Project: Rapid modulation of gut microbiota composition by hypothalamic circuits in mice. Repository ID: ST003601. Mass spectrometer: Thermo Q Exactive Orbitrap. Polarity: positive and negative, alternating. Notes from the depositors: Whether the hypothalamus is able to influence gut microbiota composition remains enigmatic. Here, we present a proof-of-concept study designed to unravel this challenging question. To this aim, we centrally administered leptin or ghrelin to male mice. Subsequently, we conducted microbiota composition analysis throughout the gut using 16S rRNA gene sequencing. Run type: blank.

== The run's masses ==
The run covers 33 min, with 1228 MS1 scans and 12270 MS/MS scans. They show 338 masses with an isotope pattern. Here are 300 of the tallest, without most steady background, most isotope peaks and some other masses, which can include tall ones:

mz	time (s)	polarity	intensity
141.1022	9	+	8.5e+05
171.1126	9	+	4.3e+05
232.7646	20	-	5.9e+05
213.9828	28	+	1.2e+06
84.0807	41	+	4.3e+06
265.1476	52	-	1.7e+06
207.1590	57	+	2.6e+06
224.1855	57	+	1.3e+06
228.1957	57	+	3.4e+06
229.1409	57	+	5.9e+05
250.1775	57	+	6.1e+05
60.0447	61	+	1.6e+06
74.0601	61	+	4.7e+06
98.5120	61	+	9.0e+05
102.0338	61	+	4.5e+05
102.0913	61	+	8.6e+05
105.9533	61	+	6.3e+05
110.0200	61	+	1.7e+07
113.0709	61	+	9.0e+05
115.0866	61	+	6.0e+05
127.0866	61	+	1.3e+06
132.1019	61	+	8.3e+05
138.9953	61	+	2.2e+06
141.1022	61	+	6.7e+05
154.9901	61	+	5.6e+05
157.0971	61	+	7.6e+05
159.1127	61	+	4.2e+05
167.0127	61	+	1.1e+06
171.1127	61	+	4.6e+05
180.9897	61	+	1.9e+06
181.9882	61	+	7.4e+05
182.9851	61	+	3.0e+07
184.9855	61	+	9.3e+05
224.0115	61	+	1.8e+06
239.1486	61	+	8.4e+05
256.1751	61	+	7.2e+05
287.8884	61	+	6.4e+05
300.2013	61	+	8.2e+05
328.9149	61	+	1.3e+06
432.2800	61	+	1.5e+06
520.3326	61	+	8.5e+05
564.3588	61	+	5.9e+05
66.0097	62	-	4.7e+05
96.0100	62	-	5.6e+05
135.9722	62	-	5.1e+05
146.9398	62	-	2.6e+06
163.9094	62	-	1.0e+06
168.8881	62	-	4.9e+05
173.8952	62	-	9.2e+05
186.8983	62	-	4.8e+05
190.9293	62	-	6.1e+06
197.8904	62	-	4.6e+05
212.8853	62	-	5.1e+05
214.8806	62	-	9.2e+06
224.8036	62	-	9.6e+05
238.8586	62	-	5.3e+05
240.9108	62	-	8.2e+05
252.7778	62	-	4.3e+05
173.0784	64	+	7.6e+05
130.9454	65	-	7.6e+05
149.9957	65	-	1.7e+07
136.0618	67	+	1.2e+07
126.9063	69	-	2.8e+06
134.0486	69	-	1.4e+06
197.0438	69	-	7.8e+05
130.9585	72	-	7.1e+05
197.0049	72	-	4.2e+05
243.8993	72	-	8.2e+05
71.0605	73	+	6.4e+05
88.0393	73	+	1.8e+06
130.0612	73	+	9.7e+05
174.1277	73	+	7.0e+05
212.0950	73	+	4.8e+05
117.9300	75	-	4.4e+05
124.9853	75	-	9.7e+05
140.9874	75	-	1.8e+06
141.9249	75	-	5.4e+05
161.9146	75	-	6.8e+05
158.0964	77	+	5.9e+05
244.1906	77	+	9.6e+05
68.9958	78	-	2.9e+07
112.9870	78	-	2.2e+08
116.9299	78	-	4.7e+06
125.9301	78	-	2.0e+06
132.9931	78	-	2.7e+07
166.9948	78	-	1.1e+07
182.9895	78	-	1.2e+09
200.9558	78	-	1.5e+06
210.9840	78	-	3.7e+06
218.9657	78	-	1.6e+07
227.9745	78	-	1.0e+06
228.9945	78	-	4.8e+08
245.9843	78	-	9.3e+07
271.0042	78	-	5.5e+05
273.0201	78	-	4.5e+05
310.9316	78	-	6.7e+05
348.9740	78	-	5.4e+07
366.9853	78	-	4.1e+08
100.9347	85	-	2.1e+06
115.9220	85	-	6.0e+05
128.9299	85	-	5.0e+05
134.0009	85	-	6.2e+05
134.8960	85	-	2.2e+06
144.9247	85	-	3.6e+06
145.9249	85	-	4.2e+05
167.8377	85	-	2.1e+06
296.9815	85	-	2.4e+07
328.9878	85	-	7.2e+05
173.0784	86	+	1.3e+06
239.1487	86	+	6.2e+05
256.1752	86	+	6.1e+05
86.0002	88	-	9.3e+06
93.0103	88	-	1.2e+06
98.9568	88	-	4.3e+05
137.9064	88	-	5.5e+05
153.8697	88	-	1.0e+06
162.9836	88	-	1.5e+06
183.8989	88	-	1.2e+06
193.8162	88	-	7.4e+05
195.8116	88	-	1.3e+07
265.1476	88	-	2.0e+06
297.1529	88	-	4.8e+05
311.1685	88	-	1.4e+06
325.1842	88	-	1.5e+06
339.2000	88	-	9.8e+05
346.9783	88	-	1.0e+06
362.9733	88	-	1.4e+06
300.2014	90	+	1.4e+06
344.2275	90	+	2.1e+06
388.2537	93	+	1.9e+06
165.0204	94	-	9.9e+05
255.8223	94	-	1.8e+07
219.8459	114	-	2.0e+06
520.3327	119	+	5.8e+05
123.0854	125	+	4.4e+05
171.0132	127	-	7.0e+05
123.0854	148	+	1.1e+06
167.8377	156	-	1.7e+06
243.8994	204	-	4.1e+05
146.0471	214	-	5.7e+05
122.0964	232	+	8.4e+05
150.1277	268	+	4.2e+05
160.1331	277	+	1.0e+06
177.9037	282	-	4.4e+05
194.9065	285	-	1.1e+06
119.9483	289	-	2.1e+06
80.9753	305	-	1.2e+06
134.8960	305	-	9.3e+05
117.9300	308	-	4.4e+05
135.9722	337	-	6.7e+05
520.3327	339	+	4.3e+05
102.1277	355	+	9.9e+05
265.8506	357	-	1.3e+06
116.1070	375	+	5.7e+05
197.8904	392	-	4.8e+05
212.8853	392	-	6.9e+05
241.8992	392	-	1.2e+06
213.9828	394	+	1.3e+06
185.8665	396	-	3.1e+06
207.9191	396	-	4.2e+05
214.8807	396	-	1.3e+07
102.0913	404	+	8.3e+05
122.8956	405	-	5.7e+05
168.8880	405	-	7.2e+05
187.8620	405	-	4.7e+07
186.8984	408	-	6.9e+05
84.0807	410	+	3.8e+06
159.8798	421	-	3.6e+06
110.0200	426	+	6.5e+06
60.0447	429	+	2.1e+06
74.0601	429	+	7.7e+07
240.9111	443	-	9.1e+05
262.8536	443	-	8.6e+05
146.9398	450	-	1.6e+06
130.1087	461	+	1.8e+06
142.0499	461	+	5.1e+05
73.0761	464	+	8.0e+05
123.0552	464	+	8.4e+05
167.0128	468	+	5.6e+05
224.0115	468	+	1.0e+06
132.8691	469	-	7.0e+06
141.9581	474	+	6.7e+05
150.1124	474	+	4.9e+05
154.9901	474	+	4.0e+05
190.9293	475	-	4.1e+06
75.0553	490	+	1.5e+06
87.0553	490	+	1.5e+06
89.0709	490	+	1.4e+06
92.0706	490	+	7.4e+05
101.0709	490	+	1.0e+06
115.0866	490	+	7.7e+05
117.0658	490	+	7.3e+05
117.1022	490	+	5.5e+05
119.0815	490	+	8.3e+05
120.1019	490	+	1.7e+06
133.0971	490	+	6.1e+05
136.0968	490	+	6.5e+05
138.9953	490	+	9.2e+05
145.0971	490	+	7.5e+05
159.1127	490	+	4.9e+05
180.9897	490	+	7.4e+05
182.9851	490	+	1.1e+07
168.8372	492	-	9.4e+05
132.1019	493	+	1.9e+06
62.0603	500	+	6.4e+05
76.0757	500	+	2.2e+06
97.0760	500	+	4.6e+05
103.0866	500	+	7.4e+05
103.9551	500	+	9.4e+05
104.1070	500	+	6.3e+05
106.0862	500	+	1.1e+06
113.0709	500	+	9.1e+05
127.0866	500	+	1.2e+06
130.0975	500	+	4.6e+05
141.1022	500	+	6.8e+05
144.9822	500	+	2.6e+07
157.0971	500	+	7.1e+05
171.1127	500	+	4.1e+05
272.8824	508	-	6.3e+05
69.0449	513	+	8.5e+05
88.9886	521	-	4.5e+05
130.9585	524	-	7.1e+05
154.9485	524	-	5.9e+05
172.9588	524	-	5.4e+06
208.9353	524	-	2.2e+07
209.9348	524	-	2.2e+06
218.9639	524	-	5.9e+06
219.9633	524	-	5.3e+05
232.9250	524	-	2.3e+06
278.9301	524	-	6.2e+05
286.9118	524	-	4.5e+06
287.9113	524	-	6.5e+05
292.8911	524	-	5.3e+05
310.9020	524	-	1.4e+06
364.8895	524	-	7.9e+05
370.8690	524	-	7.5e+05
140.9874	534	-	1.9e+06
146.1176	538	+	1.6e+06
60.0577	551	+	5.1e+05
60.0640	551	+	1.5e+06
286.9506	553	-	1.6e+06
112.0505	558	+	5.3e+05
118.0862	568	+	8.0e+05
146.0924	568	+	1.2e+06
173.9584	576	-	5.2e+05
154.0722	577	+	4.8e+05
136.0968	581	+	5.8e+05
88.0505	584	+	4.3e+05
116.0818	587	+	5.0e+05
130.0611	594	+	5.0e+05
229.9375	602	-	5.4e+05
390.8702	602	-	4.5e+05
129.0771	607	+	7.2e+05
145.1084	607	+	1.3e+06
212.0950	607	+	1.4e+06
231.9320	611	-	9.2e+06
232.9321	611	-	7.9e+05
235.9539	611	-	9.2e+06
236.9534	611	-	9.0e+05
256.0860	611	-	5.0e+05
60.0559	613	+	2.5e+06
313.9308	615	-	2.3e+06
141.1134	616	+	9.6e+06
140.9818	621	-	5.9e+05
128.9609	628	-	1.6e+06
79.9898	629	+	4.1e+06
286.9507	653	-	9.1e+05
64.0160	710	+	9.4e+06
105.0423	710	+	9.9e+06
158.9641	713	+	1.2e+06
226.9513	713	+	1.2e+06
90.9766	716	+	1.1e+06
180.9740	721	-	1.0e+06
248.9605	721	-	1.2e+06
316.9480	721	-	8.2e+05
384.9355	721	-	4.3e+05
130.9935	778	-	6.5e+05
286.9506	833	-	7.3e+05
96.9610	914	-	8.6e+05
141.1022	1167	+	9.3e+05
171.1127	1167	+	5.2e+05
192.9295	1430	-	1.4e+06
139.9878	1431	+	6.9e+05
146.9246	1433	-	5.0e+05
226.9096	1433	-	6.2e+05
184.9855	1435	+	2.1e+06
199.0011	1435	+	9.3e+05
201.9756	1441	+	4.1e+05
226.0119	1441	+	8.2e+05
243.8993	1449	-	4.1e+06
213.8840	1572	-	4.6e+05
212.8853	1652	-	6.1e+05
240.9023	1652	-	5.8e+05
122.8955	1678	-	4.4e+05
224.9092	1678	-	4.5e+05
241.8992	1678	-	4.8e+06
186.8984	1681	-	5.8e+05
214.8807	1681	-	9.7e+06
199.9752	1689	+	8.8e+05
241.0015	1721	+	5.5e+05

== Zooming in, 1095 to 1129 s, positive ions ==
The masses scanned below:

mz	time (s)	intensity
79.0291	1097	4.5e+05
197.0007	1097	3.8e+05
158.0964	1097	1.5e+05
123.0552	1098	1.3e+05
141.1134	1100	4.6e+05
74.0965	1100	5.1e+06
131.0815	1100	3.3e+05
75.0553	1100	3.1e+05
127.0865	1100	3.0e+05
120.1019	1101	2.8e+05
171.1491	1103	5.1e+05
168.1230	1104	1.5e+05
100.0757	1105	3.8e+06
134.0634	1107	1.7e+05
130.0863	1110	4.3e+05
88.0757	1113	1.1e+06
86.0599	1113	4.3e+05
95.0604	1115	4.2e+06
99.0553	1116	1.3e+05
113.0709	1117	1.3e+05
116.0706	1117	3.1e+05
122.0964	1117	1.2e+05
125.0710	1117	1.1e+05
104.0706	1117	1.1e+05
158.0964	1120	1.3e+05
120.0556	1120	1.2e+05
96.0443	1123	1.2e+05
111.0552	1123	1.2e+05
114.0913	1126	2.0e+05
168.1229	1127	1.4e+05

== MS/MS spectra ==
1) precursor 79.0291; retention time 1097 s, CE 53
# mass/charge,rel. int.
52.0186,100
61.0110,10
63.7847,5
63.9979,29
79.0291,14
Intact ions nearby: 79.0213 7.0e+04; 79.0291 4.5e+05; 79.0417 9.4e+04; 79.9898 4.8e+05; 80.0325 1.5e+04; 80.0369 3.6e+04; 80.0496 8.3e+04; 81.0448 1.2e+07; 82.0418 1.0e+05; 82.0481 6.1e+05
Ion C4H3N2+, likely [M+H]+ of C4H2N2; structure open.
Structure candidates for C4H2N2 [M+H]+, most likely first: fumaronitrile, N#CC=CC#N: 23%; something else: 77%
Assigned peaks: 79.0291 C4H3N2+ (precursor); 52.0186 C3H2N+ loss of HCN

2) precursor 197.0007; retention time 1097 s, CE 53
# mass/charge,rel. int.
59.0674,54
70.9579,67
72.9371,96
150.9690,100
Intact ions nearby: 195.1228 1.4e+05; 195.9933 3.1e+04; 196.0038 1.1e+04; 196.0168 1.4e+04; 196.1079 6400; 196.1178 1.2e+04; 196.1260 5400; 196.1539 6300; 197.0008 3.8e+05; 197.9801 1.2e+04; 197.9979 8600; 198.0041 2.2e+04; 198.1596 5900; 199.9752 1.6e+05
Reads as inorganic or metal-containing ion.

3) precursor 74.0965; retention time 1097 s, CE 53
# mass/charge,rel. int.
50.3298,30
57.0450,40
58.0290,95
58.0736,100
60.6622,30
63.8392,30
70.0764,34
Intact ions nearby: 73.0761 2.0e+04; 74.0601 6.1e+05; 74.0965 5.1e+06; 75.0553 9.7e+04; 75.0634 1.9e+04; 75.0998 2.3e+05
Tentative composition C4H12N+. Some main peaks are unassigned, so the spectrum may be mixed.

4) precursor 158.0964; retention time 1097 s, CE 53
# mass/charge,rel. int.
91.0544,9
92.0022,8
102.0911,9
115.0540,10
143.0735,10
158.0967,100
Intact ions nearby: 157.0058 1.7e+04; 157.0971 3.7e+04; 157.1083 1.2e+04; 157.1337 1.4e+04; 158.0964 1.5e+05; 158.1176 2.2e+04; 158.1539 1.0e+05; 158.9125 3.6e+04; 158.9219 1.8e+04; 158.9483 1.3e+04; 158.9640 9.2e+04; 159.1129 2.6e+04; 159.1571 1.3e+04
Ion C11H12N+, likely [M+H]+ of C11H11N; structure open.
Structure candidates for C11H11N [M+H]+, most likely first: 2,6-Dimethylquinoline, Cc1ccc2nc(C)ccc2c1: 26%; 4-methyl-1,3-dimethylideneisoindole, C=c1[nH]c(=C)c2c(C)cccc12: 3%; 2-methyl-1,3-dimethylideneisoindole, C=c1c2ccccc2c(=C)n1C: 3%; 2,7-dimethylquinoline, Cc1ccc2ccc(C)nc2c1: 3%; something else: 65%
Assigned peaks: 158.0967 C11H12N+ (precursor); 143.0735 C10H9N+•; 115.0540 C9H7+ loss of C2H5N; 91.0544 C7H7+ loss of C4H5N

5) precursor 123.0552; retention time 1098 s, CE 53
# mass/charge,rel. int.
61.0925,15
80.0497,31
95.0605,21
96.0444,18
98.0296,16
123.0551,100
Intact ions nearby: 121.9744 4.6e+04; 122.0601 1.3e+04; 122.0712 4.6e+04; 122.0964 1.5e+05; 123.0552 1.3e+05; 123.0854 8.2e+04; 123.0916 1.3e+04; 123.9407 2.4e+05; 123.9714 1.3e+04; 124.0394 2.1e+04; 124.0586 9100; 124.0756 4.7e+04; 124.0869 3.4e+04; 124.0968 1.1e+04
Ion C6H7N2O+, likely [M+H]+ of C6H6N2O; structure open.
Structure candidates, most likely first: Nicotinamide, NC(=O)c1cccnc1 as [M+H]+: 32%; Isonicotinamide, NC(=O)c1ccncc1 as [M+H]+: 6%; gaboxadol, Oc1noc2c1CCNC2 as [M+H-H2O]+: 3%; something else: 59%
Assigned peaks: 123.0551 C6H7N2O+ (precursor); 96.0444 C5H6NO+ loss of HCN; 95.0605 C5H7N2+ loss of CO; 80.0497 C5H6N+ loss of HNCO

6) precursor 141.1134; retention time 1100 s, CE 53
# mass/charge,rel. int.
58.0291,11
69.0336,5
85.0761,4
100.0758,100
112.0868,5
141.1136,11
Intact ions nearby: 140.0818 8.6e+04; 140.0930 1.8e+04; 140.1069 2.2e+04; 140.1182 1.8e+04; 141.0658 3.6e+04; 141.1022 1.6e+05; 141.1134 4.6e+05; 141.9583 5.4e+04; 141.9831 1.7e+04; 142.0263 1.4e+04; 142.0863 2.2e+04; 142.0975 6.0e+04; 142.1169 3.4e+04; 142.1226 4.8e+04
The ion is C6H13N4+.

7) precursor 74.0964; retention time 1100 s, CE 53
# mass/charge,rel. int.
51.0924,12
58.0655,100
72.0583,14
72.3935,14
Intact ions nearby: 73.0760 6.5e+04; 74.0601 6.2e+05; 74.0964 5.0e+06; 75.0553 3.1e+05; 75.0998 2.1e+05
Ion C4H12N+, likely [M+H]+ of C4H11N; structure open. Likely class: Organonitrogen compounds. A better scan would help confirm this.
Structure candidates, most likely first: N-methylpropylamine, CCCNC as [M+H]+: 12%; Diethylamine, CCNCC as [M+H]+: 6%; N-Butylamine, CCCCN as [M+H]+: 6%; Tetramethylammonium, C[N+](C)(C)C as [M]+: 4%; something else: 72%
Assigned peaks: 58.0655 C3H8N+ loss of CH4

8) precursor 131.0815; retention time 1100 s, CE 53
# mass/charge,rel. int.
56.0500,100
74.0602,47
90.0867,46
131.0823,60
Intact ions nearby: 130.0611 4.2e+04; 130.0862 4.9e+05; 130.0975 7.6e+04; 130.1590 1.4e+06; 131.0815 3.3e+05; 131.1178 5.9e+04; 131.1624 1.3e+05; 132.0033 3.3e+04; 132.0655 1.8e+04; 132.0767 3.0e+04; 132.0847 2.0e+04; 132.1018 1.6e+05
Ion C5H11N2O2+, likely [M+H]+ of C5H10N2O2; structure open.
Assigned peaks: 131.0823 C5H11N2O2+ (precursor); 74.0602 C3H8NO+ loss of C2H3NO; 56.0500 C3H6N+ loss of C2H5NO2

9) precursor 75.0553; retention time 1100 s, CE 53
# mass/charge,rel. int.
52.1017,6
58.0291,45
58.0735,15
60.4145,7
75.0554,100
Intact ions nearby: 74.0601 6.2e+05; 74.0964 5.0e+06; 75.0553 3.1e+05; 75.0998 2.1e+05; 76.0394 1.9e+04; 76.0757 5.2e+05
Ion C2H7N2O+, likely [M+H]+ of C2H6N2O; structure open.
Structure candidates for C2H6N2O [M+H]+, most likely first: Glycinamide, NCC(N)=O: 14%; Methylurea, CNC(N)=O: 14%; Acethydrazide, CC(=O)NN: 12%; something else: 60%
Assigned peaks: 75.0554 C2H7N2O+ (precursor); 58.0291 C2H4NO+ loss of NH3

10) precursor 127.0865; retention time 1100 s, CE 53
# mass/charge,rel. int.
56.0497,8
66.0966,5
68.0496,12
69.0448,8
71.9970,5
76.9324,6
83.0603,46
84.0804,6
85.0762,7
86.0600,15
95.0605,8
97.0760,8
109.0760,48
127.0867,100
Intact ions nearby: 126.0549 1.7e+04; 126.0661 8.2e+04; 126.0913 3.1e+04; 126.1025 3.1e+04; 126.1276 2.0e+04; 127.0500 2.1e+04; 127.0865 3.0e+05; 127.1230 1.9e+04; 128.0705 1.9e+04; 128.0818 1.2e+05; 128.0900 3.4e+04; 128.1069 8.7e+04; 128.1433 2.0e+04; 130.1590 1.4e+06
The ion is C6H11N2O+.
Assigned peaks: 127.0867 C6H11N2O+ (precursor); 109.0760 C6H9N2+ loss of H2O; 97.0760 C5H9N2+ loss of CH2O; 95.0605 C5H7N2+ loss of CH4O; 86.0600 C4H8NO+ loss of C2H3N; 85.0762 C4H9N2+ loss of C2H2O; 84.0804 C5H10N+ loss of HNCO; 83.0603 C4H7N2+ loss of C2H4O; 69.0448 C3H5N2+ loss of C3H6O; 68.0496 C4H6N+ loss of C2H5NO; 56.0497 C3H6N+ loss of C3H5NO

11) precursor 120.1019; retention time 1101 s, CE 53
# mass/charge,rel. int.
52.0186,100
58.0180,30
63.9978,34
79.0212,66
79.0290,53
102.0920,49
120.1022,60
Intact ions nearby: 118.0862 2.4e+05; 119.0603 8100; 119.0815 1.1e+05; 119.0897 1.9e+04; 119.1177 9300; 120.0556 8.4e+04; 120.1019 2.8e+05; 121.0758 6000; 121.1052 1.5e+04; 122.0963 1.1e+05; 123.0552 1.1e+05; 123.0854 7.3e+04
Ion C5H14NO2+, likely [M+H]+ of C5H13NO2; structure open.

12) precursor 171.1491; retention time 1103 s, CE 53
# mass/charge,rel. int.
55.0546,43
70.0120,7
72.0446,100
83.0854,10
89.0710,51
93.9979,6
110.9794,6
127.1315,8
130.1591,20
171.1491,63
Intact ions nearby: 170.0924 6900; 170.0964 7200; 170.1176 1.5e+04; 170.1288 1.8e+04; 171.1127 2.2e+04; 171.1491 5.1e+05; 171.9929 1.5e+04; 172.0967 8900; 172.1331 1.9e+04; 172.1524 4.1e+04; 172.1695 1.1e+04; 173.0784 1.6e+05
Ion C9H19N2O+, likely [M+H]+ of C9H18N2O; structure open.
Structure candidates for C9H18N2O [M+H]+, most likely first: 3-Cyclohexyl-1,1-dimethylurea, CN(C)C(=O)NC1CCCCC1: 44%; something else: 56%
Assigned peaks: 171.1491 C9H19N2O+ (precursor); 89.0710 C3H9N2O+ loss of C6H10; 83.0854 C6H11+ loss of C3H8N2O; 72.0446 C3H6NO+ loss of C6H13N; 55.0546 C4H7+

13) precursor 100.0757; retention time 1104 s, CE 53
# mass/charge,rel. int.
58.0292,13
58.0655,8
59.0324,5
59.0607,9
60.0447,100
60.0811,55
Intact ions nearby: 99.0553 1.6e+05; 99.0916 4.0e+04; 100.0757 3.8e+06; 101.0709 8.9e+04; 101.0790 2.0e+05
The ion is C5H10NO+.
Assigned peaks: 60.0447 C2H6NO+ loss of C3H4; 58.0655 C3H8N+ loss of C2H2O; 58.0292 C2H4NO+ loss of C3H6

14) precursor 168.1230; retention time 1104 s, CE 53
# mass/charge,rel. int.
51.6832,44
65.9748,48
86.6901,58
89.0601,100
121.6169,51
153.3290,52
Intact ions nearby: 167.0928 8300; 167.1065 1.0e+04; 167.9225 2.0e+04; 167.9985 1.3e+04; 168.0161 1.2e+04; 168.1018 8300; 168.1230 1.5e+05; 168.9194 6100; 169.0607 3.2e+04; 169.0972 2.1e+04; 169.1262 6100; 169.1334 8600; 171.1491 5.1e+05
The ion is C6H18NO4+. A better scan would help confirm this. Some main peaks are unassigned, so the spectrum may be mixed.

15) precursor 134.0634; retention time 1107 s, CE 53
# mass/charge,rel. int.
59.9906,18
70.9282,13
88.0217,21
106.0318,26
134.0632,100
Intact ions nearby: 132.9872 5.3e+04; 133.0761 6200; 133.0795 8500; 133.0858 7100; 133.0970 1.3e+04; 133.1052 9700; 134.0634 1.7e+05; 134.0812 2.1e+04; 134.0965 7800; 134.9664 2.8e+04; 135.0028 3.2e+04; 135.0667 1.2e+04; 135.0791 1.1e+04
Ion C5H12NOS+, likely [M+H]+ of C5H11NOS; structure open.
Assigned peaks: 134.0632 C5H12NOS+ (precursor); 106.0318 C3H8NOS+ loss of C2H4; 88.0217 C3H6NS+ loss of C2H6O; 59.9906 CH2NS+ loss of C4H10O

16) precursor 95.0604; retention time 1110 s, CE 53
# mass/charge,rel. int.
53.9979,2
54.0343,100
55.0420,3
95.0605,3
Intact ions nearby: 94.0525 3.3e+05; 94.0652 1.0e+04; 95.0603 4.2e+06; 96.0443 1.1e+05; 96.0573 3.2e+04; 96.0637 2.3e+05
The ion is C5H7N2+.
Assigned peaks: 95.0605 C5H7N2+ (precursor); 54.0343 C3H4N+ loss of C2H3N

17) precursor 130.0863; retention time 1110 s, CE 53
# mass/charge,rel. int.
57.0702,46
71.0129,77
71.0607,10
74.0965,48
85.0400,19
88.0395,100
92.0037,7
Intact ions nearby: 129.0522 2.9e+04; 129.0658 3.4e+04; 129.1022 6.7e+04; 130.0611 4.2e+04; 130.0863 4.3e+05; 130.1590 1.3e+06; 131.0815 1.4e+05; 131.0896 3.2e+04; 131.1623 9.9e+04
Ion C6H12NO2+, likely [M+H]+ of C6H11NO2; structure open.
Structure candidates for C6H11NO2 [M+H]+, most likely first: CC(C)NC(=O)C=CO (in silico): 9%; 3-propoxyprop-2-enamide, CCCOC=CC(N)=O: 3%; 3-hydroxy-N-propylprop-2-enamide, CCCNC(=O)C=CO: 3%; something else: 85%
Assigned peaks: 88.0395 C3H6NO2+ loss of C3H6; 74.0965 C4H12N+ loss of C2O2; 71.0129 C3H3O2+ loss of C3H9N; 57.0702 C4H9+ loss of C2H3NO2

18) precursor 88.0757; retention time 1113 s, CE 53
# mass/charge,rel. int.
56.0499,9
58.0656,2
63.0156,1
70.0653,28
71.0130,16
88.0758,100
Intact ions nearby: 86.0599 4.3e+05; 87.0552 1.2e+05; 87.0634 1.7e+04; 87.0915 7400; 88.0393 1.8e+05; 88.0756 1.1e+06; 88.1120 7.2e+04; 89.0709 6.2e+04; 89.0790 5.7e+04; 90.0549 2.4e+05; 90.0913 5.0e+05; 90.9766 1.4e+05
Ion C4H10NO+, likely [M+H]+ of C4H9NO; structure open.
Structure candidates for C4H9NO [M+H]+, most likely first: 2-(1-Aziridinyl)ethanol, OCCN1CC1: 29%; Morpholine, C1COCCN1: 9%; N-butan-2-ylidenehydroxylamine, CCC(C)=NO: 8%; butanal oxime, CCCC=NO: 8%; something else: 46%
Assigned peaks: 88.0758 C4H10NO+ (precursor); 70.0653 C4H8N+ loss of H2O; 58.0656 C3H8N+ loss of CH2O; 56.0499 C3H6N+ loss of CH4O

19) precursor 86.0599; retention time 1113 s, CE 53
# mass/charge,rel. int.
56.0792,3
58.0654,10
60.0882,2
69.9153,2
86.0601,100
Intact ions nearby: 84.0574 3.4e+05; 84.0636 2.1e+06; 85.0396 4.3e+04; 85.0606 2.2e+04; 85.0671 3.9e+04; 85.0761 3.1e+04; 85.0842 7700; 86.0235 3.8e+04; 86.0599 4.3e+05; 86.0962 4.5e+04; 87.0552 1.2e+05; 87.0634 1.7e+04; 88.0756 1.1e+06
The ion is C4H8NO+.
Structure candidates for C4H7NO [M+H]+, most likely first: 1,3-dimethylaziridin-2-one, CC1C(=O)N1C: 18%; 3-ethylaziridin-2-one, CCC1NC1=O: 5%; 2-methylazetidin-3-one, CC1NCC1=O: 4%; something else: 73%
Assigned peaks: 86.0601 C4H8NO+ (precursor); 58.0654 C3H8N+ loss of CO

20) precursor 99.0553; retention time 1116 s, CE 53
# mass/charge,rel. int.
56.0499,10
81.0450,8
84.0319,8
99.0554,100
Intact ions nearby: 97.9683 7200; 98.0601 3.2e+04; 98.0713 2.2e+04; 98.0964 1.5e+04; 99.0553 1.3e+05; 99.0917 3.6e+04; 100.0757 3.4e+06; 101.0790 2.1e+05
Ion C4H7N2O+, likely [M+H]+ of C4H6N2O; structure open.
Structure candidates for C4H6N2O [M+H]+, most likely first: 1H-imidazol-5-ylmethanol, OCc1cnc[nH]1: 25%; something else: 75%
Assigned peaks: 99.0554 C4H7N2O+ (precursor); 81.0450 C4H5N2+ loss of H2O; 56.0499 C3H6N+ loss of HNCO

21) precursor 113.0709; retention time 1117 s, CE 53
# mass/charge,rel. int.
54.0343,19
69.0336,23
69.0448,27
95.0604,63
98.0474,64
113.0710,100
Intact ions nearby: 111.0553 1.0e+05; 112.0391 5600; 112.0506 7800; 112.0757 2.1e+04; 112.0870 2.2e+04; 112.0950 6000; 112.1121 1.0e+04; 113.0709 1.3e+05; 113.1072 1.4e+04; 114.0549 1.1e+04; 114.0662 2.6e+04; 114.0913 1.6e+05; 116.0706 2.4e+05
Ion C5H9N2O+, likely [M+H]+ of C5H8N2O; structure open.
Assigned peaks: 113.0710 C5H9N2O+ (precursor); 95.0604 C5H7N2+ loss of H2O; 69.0448 C3H5N2+ loss of C2H4O; 69.0336 C4H5O+ loss of CH4N2; 54.0343 C3H4N+ loss of C2H5NO

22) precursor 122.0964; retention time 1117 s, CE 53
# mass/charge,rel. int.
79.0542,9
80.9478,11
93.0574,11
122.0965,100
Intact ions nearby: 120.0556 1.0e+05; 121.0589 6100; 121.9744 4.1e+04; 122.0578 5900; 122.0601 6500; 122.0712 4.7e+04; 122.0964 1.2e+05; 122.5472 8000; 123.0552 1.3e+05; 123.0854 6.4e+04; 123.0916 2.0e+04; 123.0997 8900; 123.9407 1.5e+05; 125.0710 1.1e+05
Ion C8H12N+, likely [M+H]+ of C8H11N; structure open.
Assigned peaks: 122.0965 C8H12N+ (precursor); 93.0574 C6H7N+•; 79.0542 C6H7+ loss of C2H5N

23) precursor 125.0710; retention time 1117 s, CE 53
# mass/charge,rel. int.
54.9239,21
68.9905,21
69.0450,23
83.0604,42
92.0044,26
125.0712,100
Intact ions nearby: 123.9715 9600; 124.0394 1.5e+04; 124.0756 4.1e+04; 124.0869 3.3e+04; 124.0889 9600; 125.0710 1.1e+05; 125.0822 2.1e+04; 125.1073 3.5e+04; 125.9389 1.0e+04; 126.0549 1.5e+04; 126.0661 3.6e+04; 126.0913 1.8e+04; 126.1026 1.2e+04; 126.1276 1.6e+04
Ion C6H9N2O+, likely [M+H]+ of C6H8N2O; structure open.

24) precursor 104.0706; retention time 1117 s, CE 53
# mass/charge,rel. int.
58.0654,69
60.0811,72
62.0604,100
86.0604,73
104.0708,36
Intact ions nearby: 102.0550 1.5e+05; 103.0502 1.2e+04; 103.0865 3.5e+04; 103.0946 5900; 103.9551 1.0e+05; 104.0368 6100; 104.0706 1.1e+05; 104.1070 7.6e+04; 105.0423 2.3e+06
Ion C4H10NO2+, likely [M+H]+ of C4H9NO2; structure open. A better scan would help confirm this. The spectrum may be mixed.
Assigned peaks: 104.0708 C4H10NO2+ (precursor); 86.0604 C4H8NO+ loss of H2O; 62.0604 C2H8NO+ loss of C2H2O; 60.0811 C3H10N+ loss of CO2; 58.0654 C3H8N+ loss of CH2O2

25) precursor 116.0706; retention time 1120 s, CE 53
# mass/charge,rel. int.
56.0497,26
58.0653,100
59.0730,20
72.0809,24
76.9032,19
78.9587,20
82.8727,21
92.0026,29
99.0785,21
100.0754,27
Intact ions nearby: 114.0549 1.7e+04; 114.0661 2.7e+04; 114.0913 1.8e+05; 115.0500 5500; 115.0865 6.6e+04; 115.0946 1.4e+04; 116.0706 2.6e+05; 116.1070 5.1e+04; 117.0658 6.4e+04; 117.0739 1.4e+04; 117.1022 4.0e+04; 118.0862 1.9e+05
The ion is C5H10NO2+.
Structure candidates for C5H10NO2 [M]+, most likely first: C[N+](C)(C)C(=O)C=O (in silico): 8%; C[N+](C)(C)C1OC1=O (in silico): 3%; something else: 89%
Assigned peaks: 72.0809 C4H10N+ loss of CO2; 58.0653 C3H8N+ loss of C2H2O2; 56.0497 C3H6N+ loss of C2H4O2

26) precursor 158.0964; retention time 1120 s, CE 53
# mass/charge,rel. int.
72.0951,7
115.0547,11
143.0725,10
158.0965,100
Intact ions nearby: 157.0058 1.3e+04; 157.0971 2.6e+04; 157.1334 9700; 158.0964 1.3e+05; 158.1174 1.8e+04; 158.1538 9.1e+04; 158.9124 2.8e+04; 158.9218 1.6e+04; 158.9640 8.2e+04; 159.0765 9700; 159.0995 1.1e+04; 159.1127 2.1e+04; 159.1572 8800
Ion C11H12N+, likely [M+H]+ of C11H11N; structure open. The spectrum may be mixed.
Structure candidates, most likely first: 2,6-Dimethylquinoline, Cc1ccc2nc(C)ccc2c1 as [M+H]+: 26%; 2,7-dimethylquinoline, Cc1ccc2ccc(C)nc2c1 as [M+H]+: 5%; Cc1ccc2ccccc2[n+]1C as [M]+: 4%; something else: 65%
Assigned peaks: 158.0965 C11H12N+ (precursor); 143.0725 C10H9N+•; 115.0547 C9H7+ loss of C2H5N

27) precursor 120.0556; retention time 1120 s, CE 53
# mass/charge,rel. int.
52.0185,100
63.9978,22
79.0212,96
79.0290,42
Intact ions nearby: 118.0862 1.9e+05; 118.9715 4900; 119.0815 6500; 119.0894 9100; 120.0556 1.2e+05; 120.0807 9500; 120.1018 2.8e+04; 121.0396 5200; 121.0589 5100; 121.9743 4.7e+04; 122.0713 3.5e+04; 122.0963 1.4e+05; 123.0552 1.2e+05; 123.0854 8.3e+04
The ion is C6H6N3+.
Assigned peaks: 79.0290 C4H3N2+ loss of C2H3N; 52.0185 C3H2N+ loss of C3H4N2

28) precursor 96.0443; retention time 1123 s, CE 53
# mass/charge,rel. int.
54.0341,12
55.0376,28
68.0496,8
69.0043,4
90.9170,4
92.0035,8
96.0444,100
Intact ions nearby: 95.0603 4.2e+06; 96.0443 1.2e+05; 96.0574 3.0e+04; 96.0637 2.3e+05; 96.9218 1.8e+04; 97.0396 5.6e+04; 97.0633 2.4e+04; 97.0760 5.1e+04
The ion is C5H6NO+. The spectrum may be mixed.

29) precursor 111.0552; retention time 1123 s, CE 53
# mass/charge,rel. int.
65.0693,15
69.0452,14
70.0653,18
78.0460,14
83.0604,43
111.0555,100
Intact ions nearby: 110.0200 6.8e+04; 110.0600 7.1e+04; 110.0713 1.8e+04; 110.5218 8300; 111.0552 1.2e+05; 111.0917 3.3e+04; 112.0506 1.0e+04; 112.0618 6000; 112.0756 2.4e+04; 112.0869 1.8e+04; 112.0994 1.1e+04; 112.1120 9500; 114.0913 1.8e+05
Ion C5H7N2O+, likely [M+H]+ of C5H6N2O; structure open. Likely class: Azoles.
Structure candidates for C5H6N2O [M+H]+, most likely first: 1-Acetylimidazole, CC(=O)n1ccnc1: 32%; something else: 68%
Assigned peaks: 111.0555 C5H7N2O+ (precursor); 83.0604 C4H7N2+ loss of CO; 69.0452 C3H5N2+ loss of C2H2O

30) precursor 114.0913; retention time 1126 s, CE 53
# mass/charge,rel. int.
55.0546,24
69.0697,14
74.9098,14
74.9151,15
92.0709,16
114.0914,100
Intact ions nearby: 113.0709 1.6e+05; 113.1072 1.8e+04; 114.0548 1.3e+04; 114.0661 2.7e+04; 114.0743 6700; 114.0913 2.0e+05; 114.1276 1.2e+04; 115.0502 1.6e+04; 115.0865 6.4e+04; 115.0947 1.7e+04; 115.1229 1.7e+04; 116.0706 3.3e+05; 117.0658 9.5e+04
The ion is C6H12NO+.

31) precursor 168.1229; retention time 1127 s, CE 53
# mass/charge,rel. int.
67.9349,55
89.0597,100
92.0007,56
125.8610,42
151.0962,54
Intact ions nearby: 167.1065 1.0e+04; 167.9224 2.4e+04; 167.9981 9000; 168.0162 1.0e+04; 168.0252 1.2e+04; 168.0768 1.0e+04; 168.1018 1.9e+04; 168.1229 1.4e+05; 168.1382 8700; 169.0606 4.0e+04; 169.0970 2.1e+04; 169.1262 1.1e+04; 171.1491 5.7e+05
The ion is C6H18NO4+. Another ion of the same compound would help confirm this.
Assigned peaks: 151.0962 C6H15O4+ loss of NH3; 89.0597 C4H9O2+

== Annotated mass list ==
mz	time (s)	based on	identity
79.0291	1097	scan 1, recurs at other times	probably C4H2N2 [M+H]+ (perhaps background, or a peak's tail)
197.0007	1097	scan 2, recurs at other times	probably an inorganic or metal-containing ion (perhaps background, or a peak's tail)
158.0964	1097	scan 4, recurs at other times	probably C11H11N [M+H]+ (perhaps background, or a peak's tail)
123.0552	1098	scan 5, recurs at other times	probably C6H6N2O [M+H]+ (perhaps background, or a peak's tail)
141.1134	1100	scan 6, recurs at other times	probably C6H13N4+ (perhaps background, or a peak's tail)
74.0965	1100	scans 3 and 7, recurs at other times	probably C4H11N [M+H]+ (perhaps background, or a peak's tail)
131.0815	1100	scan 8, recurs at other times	probably C5H10N2O2 [M+H]+ (perhaps background, or a peak's tail)
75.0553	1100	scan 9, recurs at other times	probably C2H6N2O [M+H]+ (perhaps background, or a peak's tail)
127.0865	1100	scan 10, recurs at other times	C6H11N2O+ (perhaps background, or a peak's tail)
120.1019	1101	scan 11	probably C5H13NO2 [M+H]+
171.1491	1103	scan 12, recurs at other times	probably C9H18N2O [M+H]+ (perhaps background, or a peak's tail)
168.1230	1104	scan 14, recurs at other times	probably C6H18NO4+ (the spectrum may be mixed) (perhaps background, or a peak's tail)
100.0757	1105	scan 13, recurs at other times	C5H10NO+ (perhaps background, or a peak's tail)
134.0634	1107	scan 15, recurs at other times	probably C5H11NOS [M+H]+ (perhaps background, or a peak's tail)
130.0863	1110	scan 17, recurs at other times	probably C6H11NO2 [M+H]+ (perhaps background, or a peak's tail)
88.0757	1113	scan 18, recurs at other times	probably C4H9NO [M+H]+ (perhaps background, or a peak's tail)
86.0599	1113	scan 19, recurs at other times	C4H8NO+ (perhaps background, or a peak's tail)
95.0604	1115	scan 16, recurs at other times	C5H7N2+ (perhaps background, or a peak's tail)
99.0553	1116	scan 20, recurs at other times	probably C4H6N2O [M+H]+ (perhaps background, or a peak's tail)
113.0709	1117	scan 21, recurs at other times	probably C5H8N2O [M+H]+ (perhaps background, or a peak's tail)
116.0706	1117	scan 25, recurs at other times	C5H10NO2+ (perhaps background, or a peak's tail)
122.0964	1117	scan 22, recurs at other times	probably C8H11N [M+H]+ (perhaps background, or a peak's tail)
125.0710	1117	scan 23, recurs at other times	probably C6H8N2O [M+H]+ (perhaps background, or a peak's tail)
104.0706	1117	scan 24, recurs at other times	probably C4H9NO2 [M+H]+ (the spectrum may be mixed) (perhaps background, or a peak's tail)
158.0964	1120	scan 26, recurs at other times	probably C11H11N [M+H]+ (the spectrum may be mixed) (perhaps background, or a peak's tail)
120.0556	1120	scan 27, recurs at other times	C6H6N3+ (perhaps background, or a peak's tail)
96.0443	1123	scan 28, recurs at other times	probably C5H6NO+ (the spectrum may be mixed) (perhaps background, or a peak's tail)
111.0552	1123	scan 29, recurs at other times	probably C5H6N2O [M+H]+ (perhaps background, or a peak's tail)
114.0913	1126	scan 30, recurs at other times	probably C6H12NO+ (perhaps background, or a peak's tail)
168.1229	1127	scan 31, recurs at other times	probably C6H18NO4+ (perhaps background, or a peak's tail)